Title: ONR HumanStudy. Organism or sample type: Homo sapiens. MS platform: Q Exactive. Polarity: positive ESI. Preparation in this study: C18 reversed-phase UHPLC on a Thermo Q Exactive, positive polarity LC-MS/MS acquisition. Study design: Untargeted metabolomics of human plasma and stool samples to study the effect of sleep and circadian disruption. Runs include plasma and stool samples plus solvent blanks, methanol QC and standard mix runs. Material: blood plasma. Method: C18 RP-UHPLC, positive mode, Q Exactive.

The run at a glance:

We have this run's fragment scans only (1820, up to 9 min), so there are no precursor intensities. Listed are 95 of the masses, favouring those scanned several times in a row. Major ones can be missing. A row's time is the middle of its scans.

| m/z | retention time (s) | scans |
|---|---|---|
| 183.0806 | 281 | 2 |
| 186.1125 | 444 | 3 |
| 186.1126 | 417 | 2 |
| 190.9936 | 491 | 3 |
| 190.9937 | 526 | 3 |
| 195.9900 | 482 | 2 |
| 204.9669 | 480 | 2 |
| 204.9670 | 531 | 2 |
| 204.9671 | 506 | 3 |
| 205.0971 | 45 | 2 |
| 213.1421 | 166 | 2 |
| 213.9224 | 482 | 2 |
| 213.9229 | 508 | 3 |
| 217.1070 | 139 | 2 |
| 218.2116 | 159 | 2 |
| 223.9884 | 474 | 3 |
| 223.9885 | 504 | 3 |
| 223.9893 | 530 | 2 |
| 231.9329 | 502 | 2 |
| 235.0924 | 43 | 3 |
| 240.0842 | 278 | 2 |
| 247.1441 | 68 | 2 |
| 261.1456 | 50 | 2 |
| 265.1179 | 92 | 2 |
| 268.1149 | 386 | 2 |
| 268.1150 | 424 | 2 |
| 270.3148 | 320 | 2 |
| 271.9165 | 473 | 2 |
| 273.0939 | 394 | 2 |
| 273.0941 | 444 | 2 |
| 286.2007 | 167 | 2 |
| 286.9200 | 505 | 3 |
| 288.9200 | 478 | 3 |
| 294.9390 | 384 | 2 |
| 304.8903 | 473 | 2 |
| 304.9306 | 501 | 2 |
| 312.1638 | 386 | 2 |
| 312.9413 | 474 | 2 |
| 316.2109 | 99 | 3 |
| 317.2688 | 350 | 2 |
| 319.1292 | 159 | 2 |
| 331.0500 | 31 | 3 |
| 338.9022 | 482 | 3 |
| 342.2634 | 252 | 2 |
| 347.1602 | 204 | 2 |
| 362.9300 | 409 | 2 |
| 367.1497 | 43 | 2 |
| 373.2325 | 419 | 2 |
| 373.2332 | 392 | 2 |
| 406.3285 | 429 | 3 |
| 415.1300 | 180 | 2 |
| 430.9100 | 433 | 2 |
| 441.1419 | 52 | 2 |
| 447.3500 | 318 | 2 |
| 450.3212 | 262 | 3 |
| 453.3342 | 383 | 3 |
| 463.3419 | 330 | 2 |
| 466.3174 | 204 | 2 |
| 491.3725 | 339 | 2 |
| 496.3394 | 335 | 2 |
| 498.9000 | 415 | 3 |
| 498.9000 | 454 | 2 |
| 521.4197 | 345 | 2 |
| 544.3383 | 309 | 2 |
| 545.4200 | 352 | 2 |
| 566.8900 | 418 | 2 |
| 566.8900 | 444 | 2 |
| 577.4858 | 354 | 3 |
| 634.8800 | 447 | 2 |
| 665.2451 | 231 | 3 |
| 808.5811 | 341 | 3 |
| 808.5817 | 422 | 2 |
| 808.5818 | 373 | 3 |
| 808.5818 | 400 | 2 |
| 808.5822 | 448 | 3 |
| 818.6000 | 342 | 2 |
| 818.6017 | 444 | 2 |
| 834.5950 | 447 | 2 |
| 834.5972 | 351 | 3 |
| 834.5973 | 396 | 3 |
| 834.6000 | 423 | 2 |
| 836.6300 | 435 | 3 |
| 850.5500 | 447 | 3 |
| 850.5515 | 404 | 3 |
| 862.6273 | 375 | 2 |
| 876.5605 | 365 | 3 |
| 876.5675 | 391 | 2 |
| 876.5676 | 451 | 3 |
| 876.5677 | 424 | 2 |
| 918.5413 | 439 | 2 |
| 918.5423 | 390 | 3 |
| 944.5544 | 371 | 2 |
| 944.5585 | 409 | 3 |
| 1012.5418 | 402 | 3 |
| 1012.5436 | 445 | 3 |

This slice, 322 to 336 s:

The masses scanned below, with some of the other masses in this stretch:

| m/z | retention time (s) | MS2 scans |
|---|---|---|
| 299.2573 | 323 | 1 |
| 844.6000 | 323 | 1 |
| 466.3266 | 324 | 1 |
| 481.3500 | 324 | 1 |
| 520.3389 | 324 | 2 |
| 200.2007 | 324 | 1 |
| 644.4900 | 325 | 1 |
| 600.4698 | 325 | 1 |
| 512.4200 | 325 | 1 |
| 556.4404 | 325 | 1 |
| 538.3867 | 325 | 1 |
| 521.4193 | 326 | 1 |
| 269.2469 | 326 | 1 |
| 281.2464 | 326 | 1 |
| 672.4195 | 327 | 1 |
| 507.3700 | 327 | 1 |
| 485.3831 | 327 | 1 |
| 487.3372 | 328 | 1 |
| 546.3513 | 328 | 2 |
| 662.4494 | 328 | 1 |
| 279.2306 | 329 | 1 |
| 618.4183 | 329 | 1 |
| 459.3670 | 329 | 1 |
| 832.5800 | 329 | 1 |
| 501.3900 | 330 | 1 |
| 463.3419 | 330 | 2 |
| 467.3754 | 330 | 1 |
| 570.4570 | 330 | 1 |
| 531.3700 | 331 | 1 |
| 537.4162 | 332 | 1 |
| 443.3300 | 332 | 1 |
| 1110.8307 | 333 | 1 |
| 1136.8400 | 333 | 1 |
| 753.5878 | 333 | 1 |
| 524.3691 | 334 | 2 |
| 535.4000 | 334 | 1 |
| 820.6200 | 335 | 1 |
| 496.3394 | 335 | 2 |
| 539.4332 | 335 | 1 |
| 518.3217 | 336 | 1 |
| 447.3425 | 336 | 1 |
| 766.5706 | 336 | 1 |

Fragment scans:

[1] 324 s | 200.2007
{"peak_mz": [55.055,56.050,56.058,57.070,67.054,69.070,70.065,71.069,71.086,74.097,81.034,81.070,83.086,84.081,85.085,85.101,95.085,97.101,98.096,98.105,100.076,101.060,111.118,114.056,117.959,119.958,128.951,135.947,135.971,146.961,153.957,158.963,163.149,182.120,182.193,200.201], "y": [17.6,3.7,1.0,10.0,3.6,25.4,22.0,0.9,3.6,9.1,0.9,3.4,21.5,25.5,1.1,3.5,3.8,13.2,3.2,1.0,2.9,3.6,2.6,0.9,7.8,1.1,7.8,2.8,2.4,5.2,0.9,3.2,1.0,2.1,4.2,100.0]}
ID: Ion C12H26NO+, likely [M+H]+ of C12H25NO; structure open. (p = 0.94).
Annotated peaks: m/z 55.055 C4H7+; m/z 56.050 C3H6N+; m/z 57.070 C4H9+; m/z 67.054 C5H7+; m/z 69.070 C5H9+; m/z 70.065 C4H8N+; m/z 71.086 C5H11+; m/z 74.097 C4H12N+; m/z 81.070 C6H9+; m/z 83.086 C6H11+; m/z 84.081 C5H10N+; m/z 85.101 C6H13+; m/z 95.085 C7H11+; m/z 97.101 C7H13+; m/z 98.096 C6H12N+; m/z 100.076 C5H10NO+; m/z 200.201 precursor

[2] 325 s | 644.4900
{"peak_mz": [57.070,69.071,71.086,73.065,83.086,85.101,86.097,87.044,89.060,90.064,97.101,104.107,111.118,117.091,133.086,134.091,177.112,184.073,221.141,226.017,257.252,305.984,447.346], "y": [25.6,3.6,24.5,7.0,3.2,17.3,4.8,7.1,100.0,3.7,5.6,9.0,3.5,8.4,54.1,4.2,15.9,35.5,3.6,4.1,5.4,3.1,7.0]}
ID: Fragments with one fitting formula: 104.107 C5H14NO+, 97.101 C7H13+, 89.060 C4H9O2+, 87.044 C4H7O2+, 85.101 C6H13+, 71.086 C5H11+, 57.070 C4H9+. No formula scored well. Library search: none.

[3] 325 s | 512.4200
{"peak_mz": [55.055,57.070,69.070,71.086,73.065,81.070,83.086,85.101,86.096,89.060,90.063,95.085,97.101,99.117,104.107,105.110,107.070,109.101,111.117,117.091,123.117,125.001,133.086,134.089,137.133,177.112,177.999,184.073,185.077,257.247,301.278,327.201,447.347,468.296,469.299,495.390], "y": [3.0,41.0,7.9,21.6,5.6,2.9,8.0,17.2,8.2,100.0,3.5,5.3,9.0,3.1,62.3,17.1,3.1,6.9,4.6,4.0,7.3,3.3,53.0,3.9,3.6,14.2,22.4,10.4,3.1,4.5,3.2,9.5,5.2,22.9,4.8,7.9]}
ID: Ion formula C26H58NO8+; adduct and structure open. (p = 1.00).
Annotated peaks: m/z 57.070 C4H9+; m/z 69.070 C5H9+; m/z 71.086 C5H11+; m/z 73.065 C4H9O+; m/z 83.086 C6H11+; m/z 85.101 C6H13+; m/z 89.060 C4H9O2+; m/z 95.085 C7H11+; m/z 97.101 C7H13+; m/z 109.101 C8H13+; m/z 111.117 C8H15+; m/z 117.091 C6H13O2+; m/z 123.117 C9H15+; m/z 133.086 C6H13O3+; m/z 177.112 C8H17O4+; m/z 257.247 C16H33O2+; m/z 327.201 C14H31O8+; m/z 495.390 C26H55O8+ loss of NH3

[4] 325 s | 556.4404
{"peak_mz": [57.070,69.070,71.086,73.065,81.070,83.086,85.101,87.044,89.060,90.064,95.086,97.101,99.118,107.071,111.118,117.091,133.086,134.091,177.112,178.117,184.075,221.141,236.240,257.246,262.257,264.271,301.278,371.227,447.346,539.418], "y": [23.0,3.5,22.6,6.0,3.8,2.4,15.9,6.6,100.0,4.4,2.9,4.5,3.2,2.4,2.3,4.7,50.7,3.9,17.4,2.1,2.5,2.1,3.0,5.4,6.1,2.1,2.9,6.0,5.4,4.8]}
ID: [M+NH4]+ of C28H58O9; probably Octaethylene glycol monododecyl ether, CCCCCCCCCCCCOCCOCCOCCOCCOCCOCCOCCOCCO or a near isomer. (p = 0.73). Class: Organooxygen compounds.
Annotated peaks: m/z 57.070 C4H9+; m/z 71.086 C5H11+; m/z 73.065 C4H9O+; m/z 85.101 C6H13+; m/z 87.044 C4H7O2+; m/z 89.060 C4H9O2+; m/z 97.101 C7H13+; m/z 117.091 C6H13O2+; m/z 133.086 C6H13O3+; m/z 177.112 C8H17O4+; m/z 257.246 C16H33O2+; m/z 371.227 C16H35O9+; m/z 539.418 C28H59O9+ loss of NH3

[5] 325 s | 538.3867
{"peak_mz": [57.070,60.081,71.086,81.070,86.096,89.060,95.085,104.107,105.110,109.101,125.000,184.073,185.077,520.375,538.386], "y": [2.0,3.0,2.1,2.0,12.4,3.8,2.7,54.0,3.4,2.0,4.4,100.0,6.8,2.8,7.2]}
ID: Fragments are those of a lysophosphatidylcholine. Mass fits LPC 19:0, C27H56NO7P, as [M+H]+. The spectrum gives chain length, not branching or attachment site.
Annotated peaks: m/z 86.096 C5H12N+; m/z 104.107 C5H14NO+; m/z 125.000 C2H6O4P+; m/z 184.073 C5H15NO4P+; m/z 538.386 precursor

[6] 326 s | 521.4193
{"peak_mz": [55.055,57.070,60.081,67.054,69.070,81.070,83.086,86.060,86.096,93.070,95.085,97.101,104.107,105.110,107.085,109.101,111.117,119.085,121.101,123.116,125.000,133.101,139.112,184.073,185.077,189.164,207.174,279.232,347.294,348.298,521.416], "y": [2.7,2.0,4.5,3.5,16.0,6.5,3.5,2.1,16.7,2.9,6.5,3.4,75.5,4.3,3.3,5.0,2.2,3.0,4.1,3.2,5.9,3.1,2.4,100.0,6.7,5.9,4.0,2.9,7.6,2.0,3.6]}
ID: Fragments with one fitting formula: 109.101 C8H13+, 104.107 C5H14NO+, 95.085 C7H11+, 86.096 C5H12N+, 81.070 C6H9+, 69.070 C5H9+. No formula scored well. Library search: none.

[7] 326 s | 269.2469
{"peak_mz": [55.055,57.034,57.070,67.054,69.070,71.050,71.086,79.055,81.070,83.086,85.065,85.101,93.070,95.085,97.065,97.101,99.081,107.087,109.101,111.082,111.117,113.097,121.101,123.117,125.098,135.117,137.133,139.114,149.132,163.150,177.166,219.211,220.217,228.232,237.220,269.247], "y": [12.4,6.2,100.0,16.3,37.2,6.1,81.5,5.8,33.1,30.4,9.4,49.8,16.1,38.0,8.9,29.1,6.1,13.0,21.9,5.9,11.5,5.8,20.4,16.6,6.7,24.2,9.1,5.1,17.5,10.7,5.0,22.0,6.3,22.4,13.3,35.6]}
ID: Ion formula C17H33O2+; adduct and structure open. (p = 1.00).
Annotated peaks: m/z 55.055 C4H7+; m/z 57.034 C3H5O+; m/z 57.070 C4H9+; m/z 67.054 C5H7+; m/z 69.070 C5H9+; m/z 71.050 C4H7O+; m/z 71.086 C5H11+; m/z 79.055 C6H7+; m/z 81.070 C6H9+; m/z 83.086 C6H11+; m/z 85.065 C5H9O+; m/z 85.101 C6H13+; m/z 93.070 C7H9+; m/z 95.085 C7H11+; m/z 97.065 C6H9O+; m/z 97.101 C7H13+; m/z 99.081 C6H11O+; m/z 109.101 C8H13+; m/z 111.117 C8H15+; m/z 121.101 C9H13+; m/z 123.117 C9H15+; m/z 135.117 C10H15+; m/z 137.133 C10H17+; m/z 219.211 C16H27+; m/z 237.220 C16H29O+ loss of CH4O; m/z 269.247 precursor

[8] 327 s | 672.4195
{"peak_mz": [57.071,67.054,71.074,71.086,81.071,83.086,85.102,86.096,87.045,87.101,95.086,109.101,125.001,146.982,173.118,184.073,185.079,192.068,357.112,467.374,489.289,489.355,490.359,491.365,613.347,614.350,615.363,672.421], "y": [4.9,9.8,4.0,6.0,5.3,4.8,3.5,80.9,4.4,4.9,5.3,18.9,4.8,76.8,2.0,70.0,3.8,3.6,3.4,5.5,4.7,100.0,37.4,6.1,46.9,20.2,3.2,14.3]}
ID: Tentatively the lipid PC 25:1;O (C33H64NO9P, [M+Na]+). (p = 0.50).
Annotated peaks: m/z 57.071 C4H9+; m/z 67.054 C5H7+; m/z 71.086 C5H11+; m/z 81.071 C6H9+; m/z 83.086 C6H11+; m/z 86.096 C5H12N+; m/z 87.045 C4H7O2+; m/z 95.086 C7H11+; m/z 109.101 C8H13+; m/z 146.982 C2H5NaO4P+; m/z 467.374 C28H51O5+; m/z 613.347 C30H55NaO9P+ loss of C3H9N; m/z 672.421 precursor

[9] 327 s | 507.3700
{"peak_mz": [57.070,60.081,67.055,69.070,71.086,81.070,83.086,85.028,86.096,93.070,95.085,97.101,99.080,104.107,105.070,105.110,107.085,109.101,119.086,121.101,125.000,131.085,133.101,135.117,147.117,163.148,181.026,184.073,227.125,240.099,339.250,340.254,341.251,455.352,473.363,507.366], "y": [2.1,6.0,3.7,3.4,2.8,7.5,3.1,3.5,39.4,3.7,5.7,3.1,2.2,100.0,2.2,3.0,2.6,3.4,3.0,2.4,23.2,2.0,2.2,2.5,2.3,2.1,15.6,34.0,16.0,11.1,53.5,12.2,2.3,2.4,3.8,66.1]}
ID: Fragments with one fitting formula: 104.107 C5H14NO+, 95.085 C7H11+, 86.096 C5H12N+, 81.070 C6H9+, 60.081 C3H10N+. No formula scored well. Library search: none.

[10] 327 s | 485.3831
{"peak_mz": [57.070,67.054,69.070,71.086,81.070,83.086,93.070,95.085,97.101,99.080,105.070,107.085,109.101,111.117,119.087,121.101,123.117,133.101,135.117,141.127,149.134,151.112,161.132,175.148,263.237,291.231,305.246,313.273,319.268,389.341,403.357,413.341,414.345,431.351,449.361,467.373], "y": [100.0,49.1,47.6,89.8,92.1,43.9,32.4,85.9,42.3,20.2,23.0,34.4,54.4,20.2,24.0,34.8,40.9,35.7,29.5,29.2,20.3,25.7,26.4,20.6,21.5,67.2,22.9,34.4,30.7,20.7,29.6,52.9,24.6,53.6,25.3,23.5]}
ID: Ion C28H53O6+, likely [M+H]+ of C28H52O6; structure open. (p = 0.85).
Annotated peaks: m/z 57.070 C4H9+; m/z 67.054 C5H7+; m/z 69.070 C5H9+; m/z 71.086 C5H11+; m/z 81.070 C6H9+; m/z 83.086 C6H11+; m/z 93.070 C7H9+; m/z 95.085 C7H11+; m/z 97.101 C7H13+; m/z 99.080 C6H11O+; m/z 105.070 C8H9+; m/z 107.085 C8H11+; m/z 109.101 C8H13+; m/z 111.117 C8H15+; m/z 121.101 C9H13+; m/z 123.117 C9H15+; m/z 133.101 C10H13+; m/z 135.117 C10H15+; m/z 141.127 C9H17O+; m/z 151.112 C10H15O+; m/z 161.132 C12H17+; m/z 175.148 C13H19+; m/z 263.237 C18H31O+; m/z 313.273 C19H37O3+; m/z 389.341 C26H45O2+; m/z 403.357 C27H47O2+; m/z 413.341 C28H45O2+; m/z 431.351 C28H47O3+ loss of 3 H2O; m/z 449.361 C28H49O4+ loss of 2 H2O; m/z 467.373 C28H51O5+ loss of H2O

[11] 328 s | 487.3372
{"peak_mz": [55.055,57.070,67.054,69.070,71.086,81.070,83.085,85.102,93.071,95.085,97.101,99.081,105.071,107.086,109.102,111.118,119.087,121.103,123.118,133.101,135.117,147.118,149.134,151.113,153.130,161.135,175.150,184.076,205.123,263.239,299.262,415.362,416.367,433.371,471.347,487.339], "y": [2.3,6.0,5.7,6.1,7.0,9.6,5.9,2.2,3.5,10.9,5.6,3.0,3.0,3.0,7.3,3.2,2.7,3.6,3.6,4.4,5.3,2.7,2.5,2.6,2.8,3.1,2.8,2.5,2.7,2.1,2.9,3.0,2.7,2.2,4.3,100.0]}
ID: Tentative composition C28H48NaO5+. (p = 0.53).
Annotated peaks: m/z 55.055 C4H7+; m/z 57.070 C4H9+; m/z 67.054 C5H7+; m/z 69.070 C5H9+; m/z 71.086 C5H11+; m/z 81.070 C6H9+; m/z 83.085 C6H11+; m/z 85.102 C6H13+; m/z 93.071 C7H9+; m/z 95.085 C7H11+; m/z 97.101 C7H13+; m/z 99.081 C6H11O+; m/z 105.071 C8H9+; m/z 107.086 C8H11+; m/z 133.101 C10H13+; m/z 135.117 C10H15+; m/z 205.123 C13H17O2+; m/z 263.239 C18H31O+; m/z 487.339 precursor

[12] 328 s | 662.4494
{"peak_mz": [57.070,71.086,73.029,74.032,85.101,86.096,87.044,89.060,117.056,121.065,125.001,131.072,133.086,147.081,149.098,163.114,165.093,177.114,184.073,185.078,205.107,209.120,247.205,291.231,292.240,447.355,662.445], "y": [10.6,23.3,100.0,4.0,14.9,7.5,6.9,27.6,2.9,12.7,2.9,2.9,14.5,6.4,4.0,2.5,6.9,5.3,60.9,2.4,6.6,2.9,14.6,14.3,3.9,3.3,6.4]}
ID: Fragments with one fitting formula: 89.060 C4H9O2+, 87.044 C4H7O2+, 86.096 C5H12N+, 85.101 C6H13+, 73.029 C3H5O2+, 71.086 C5H11+, 57.070 C4H9+. No formula scored well. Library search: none.

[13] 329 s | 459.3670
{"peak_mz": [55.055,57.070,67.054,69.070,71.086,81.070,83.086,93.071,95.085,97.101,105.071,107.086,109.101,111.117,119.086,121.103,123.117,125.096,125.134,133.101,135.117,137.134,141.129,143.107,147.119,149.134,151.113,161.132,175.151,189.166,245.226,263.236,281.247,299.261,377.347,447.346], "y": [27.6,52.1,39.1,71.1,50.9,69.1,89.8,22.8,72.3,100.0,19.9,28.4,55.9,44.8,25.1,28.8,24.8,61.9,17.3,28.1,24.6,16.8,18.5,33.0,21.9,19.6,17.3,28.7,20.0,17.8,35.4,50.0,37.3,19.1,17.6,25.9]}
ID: Tentative composition C26H51O6+. (p = 0.69).
Annotated peaks: m/z 55.055 C4H7+; m/z 57.070 C4H9+; m/z 67.054 C5H7+; m/z 69.070 C5H9+; m/z 71.086 C5H11+; m/z 81.070 C6H9+; m/z 83.086 C6H11+; m/z 93.071 C7H9+; m/z 95.085 C7H11+; m/z 97.101 C7H13+; m/z 105.071 C8H9+; m/z 107.086 C8H11+; m/z 109.101 C8H13+; m/z 111.117 C8H15+; m/z 119.086 C9H11+; m/z 123.117 C9H15+; m/z 125.096 C8H13O+; m/z 133.101 C10H13+; m/z 135.117 C10H15+; m/z 143.107 C8H15O2+; m/z 161.132 C12H17+; m/z 245.226 C18H29+; m/z 281.247 C18H33O2+

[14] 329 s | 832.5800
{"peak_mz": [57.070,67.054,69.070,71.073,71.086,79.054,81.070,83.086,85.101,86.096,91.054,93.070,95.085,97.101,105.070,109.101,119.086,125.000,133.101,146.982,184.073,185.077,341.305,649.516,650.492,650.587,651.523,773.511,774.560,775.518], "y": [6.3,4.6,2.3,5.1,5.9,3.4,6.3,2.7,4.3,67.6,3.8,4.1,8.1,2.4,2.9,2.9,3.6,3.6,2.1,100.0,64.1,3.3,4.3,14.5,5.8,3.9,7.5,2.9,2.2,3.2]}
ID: Ion C46H84NNaO8P+, likely [M+Na]+ of C46H84NO8P; structure open. (p = 0.84).
Annotated peaks: m/z 57.070 C4H9+; m/z 67.054 C5H7+; m/z 71.086 C5H11+; m/z 81.070 C6H9+; m/z 85.101 C6H13+; m/z 86.096 C5H12N+; m/z 93.070 C7H9+; m/z 95.085 C7H11+; m/z 146.982 C2H5NaO4P+; m/z 341.305 C21H41O3+

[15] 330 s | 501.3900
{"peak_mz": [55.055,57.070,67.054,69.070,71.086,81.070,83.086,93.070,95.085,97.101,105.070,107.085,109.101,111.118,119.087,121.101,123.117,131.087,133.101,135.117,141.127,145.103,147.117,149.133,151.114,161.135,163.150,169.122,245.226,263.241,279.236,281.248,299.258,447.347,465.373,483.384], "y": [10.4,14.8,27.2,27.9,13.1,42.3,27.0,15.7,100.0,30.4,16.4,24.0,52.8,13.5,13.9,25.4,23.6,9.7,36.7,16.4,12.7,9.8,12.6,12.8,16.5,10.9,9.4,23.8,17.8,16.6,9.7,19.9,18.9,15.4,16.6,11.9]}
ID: Tentative composition C32H53O4+. (p = 0.69).
Annotated peaks: m/z 55.055 C4H7+; m/z 57.070 C4H9+; m/z 67.054 C5H7+; m/z 69.070 C5H9+; m/z 71.086 C5H11+; m/z 81.070 C6H9+; m/z 83.086 C6H11+; m/z 93.070 C7H9+; m/z 95.085 C7H11+; m/z 97.101 C7H13+; m/z 105.070 C8H9+; m/z 107.085 C8H11+; m/z 109.101 C8H13+; m/z 121.101 C9H13+; m/z 123.117 C9H15+; m/z 133.101 C10H13+; m/z 135.117 C10H15+; m/z 141.127 C9H17O+; m/z 147.117 C11H15+; m/z 149.133 C11H17+; m/z 169.122 C10H17O2+; m/z 245.226 C18H29+; m/z 281.248 C18H33O2+; m/z 299.258 C18H35O3+; m/z 447.347 C28H47O4+ loss of C4H6; m/z 465.373 C32H49O2+ loss of 2 H2O; m/z 483.384 C32H51O3+ loss of H2O

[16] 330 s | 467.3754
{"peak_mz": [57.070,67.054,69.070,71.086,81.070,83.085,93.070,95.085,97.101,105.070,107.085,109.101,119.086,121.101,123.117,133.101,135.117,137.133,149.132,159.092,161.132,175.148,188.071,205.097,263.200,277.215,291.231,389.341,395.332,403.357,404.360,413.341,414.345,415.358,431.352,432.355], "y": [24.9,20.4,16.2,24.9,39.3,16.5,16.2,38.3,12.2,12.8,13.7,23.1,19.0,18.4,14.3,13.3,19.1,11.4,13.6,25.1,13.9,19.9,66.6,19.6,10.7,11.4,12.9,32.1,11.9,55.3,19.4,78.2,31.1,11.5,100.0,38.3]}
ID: Elutes with scan 10, and together they fit one molecule, C28H52O6, as [M+H]+ there and [M+H-H2O]+ here. So this ion is probably C28H51O5+.
Annotated peaks: m/z 57.070 C4H9+; m/z 67.054 C5H7+; m/z 69.070 C5H9+; m/z 71.086 C5H11+; m/z 81.070 C6H9+; m/z 83.085 C6H11+; m/z 93.070 C7H9+; m/z 95.085 C7H11+; m/z 97.101 C7H13+; m/z 105.070 C8H9+; m/z 107.085 C8H11+; m/z 109.101 C8H13+; m/z 119.086 C9H11+; m/z 121.101 C9H13+; m/z 123.117 C9H15+; m/z 133.101 C10H13+; m/z 135.117 C10H15+; m/z 137.133 C10H17+; m/z 149.132 C11H17+; m/z 161.132 C12H17+; m/z 175.148 C13H19+; m/z 263.200 C17H27O2+; m/z 277.215 C18H29O2+; m/z 291.231 C19H31O2+; m/z 389.341 C26H45O2+ loss of C2H6O3; m/z 395.332 C28H43O+; m/z 403.357 C27H47O2+ loss of CH2O2 + H2O; m/z 413.341 C28H45O2+ loss of 3 H2O; m/z 431.352 C28H47O3+ loss of 2 H2O

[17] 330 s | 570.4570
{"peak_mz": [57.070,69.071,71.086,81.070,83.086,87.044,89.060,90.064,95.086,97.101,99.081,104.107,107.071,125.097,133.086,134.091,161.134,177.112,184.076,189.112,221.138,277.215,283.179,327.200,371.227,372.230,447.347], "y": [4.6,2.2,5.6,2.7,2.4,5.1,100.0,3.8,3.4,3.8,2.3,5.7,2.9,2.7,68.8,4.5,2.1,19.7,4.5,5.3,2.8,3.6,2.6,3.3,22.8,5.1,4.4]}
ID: Ion C29H64NO9+, likely [M+NH4]+ of C29H60O9; structure open. (p = 0.94).
Ranked candidates for C29H60O9 [M+NH4]+: CCCCCCCCCCCC(C)OCCOCCOCCOCCOCCOCCOCCOCCO (0.26); CCCCCCCCCCCCCOCCOCCOCCOCCOCCOCCOCCOCCO (0.14); CCCCCCCCCCC(CC)OCCOCCOCCOCCOCCOCCOCCOCCO (in silico) (0.04); CCCCCCC(CCCCCC)OCCOCCOCCOCCOCCOCCOCCOCCO (in silico) (0.03); none of these (0.53)
Annotated peaks: m/z 57.070 C4H9+; m/z 71.086 C5H11+; m/z 87.044 C4H7O2+; m/z 89.060 C4H9O2+; m/z 133.086 C6H13O3+; m/z 177.112 C8H17O4+; m/z 189.112 C9H17O4+; m/z 371.227 C16H35O9+

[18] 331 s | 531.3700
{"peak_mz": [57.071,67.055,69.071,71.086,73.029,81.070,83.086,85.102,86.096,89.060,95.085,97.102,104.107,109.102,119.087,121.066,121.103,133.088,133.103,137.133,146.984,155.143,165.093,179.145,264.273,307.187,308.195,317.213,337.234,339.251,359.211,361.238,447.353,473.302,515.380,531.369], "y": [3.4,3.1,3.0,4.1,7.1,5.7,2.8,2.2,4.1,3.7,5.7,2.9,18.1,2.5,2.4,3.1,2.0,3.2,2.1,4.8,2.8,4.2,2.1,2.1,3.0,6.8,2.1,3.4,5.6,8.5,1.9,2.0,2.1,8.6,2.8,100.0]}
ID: Tentative composition C28H52NO8+. The selected precursor is its M+1 isotope peak. (p = 0.63)

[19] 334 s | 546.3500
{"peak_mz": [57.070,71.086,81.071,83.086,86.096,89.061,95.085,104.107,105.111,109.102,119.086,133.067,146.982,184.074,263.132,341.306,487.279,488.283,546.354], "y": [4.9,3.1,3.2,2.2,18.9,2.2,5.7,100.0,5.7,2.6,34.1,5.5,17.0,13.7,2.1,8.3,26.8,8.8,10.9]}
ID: C26H54NO7P, [M+Na]+: LPC 18:0 or an isomer (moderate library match).
Annotated peaks: m/z 57.070 C4H9+; m/z 71.086 C5H11+; m/z 81.071 C6H9+; m/z 83.086 C6H11+; m/z 86.096 C5H12N+; m/z 95.085 C7H11+; m/z 104.107 C5H14NO+; m/z 146.982 C2H5NaO4P+; m/z 341.306 C21H41O3+; m/z 487.279 C23H45NaO7P+ loss of C3H9N; m/z 546.354 precursor

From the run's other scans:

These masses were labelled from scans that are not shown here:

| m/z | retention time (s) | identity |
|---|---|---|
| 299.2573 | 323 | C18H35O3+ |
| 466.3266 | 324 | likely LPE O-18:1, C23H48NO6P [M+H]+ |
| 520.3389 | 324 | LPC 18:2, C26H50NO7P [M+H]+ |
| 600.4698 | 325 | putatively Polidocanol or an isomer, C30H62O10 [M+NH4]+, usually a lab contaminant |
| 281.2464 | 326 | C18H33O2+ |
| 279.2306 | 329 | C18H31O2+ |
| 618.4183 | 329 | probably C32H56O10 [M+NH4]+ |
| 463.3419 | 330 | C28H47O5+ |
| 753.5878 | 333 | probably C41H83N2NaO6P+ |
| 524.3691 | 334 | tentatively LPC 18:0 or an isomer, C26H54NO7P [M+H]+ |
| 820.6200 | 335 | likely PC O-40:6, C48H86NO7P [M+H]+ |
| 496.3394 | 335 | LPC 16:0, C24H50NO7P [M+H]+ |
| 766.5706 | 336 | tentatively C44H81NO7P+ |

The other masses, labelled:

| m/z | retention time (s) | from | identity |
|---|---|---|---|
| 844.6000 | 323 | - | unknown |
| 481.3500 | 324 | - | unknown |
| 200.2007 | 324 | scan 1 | probably C12H25NO [M+H]+ |
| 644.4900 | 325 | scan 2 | unknown |
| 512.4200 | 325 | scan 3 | C26H58NO8+ |
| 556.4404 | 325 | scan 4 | likely Octaethylene glycol monododecyl ether or an isomer, C28H58O9 [M+NH4]+, usually a lab contaminant |
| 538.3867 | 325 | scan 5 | LPC 19:0, C27H56NO7P [M+H]+ |
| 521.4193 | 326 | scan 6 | unknown |
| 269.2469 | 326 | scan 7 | C17H33O2+ |
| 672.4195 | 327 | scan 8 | tentatively PC 25:1;O, C33H64NO9P [M+Na]+ |
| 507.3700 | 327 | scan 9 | unknown |
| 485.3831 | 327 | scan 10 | probably C28H52O6 [M+H]+ |
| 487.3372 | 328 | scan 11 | tentatively C28H48NaO5+ |
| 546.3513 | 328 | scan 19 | tentatively LPC 18:0 or an isomer, C26H54NO7P [M+Na]+ |
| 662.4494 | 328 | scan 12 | unknown |
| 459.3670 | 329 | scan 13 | tentatively C26H51O6+ |
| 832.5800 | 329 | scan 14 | probably C46H84NO8P [M+Na]+ |
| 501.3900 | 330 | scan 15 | tentatively C32H53O4+ |
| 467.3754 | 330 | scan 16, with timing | probably [M+H-H2O]+ of the molecule that gives 485.3831 (C28H52O6) |
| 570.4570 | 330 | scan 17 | probably C29H60O9 [M+NH4]+ |
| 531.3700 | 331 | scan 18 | perhaps an isotope peak of C28H52NO8+ |
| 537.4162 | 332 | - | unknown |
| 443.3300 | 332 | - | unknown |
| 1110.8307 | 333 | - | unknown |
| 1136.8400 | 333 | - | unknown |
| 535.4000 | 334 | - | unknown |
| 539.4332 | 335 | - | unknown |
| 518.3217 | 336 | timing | probably [M+Na]+ of the molecule that gives 496.3394 (LPC 16:0) |
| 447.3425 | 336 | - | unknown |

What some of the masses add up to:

- At 327 s, 2 masses probably come from one molecule, C28H52O6: 485.3831 [M+H]+ and 467.3754 [M+H-H2O]+.
- At 335 s, 2 masses probably come from one molecule, LPC 16:0 (C24H50NO7P): 496.3394 [M+H]+ and 518.3217 [M+Na]+.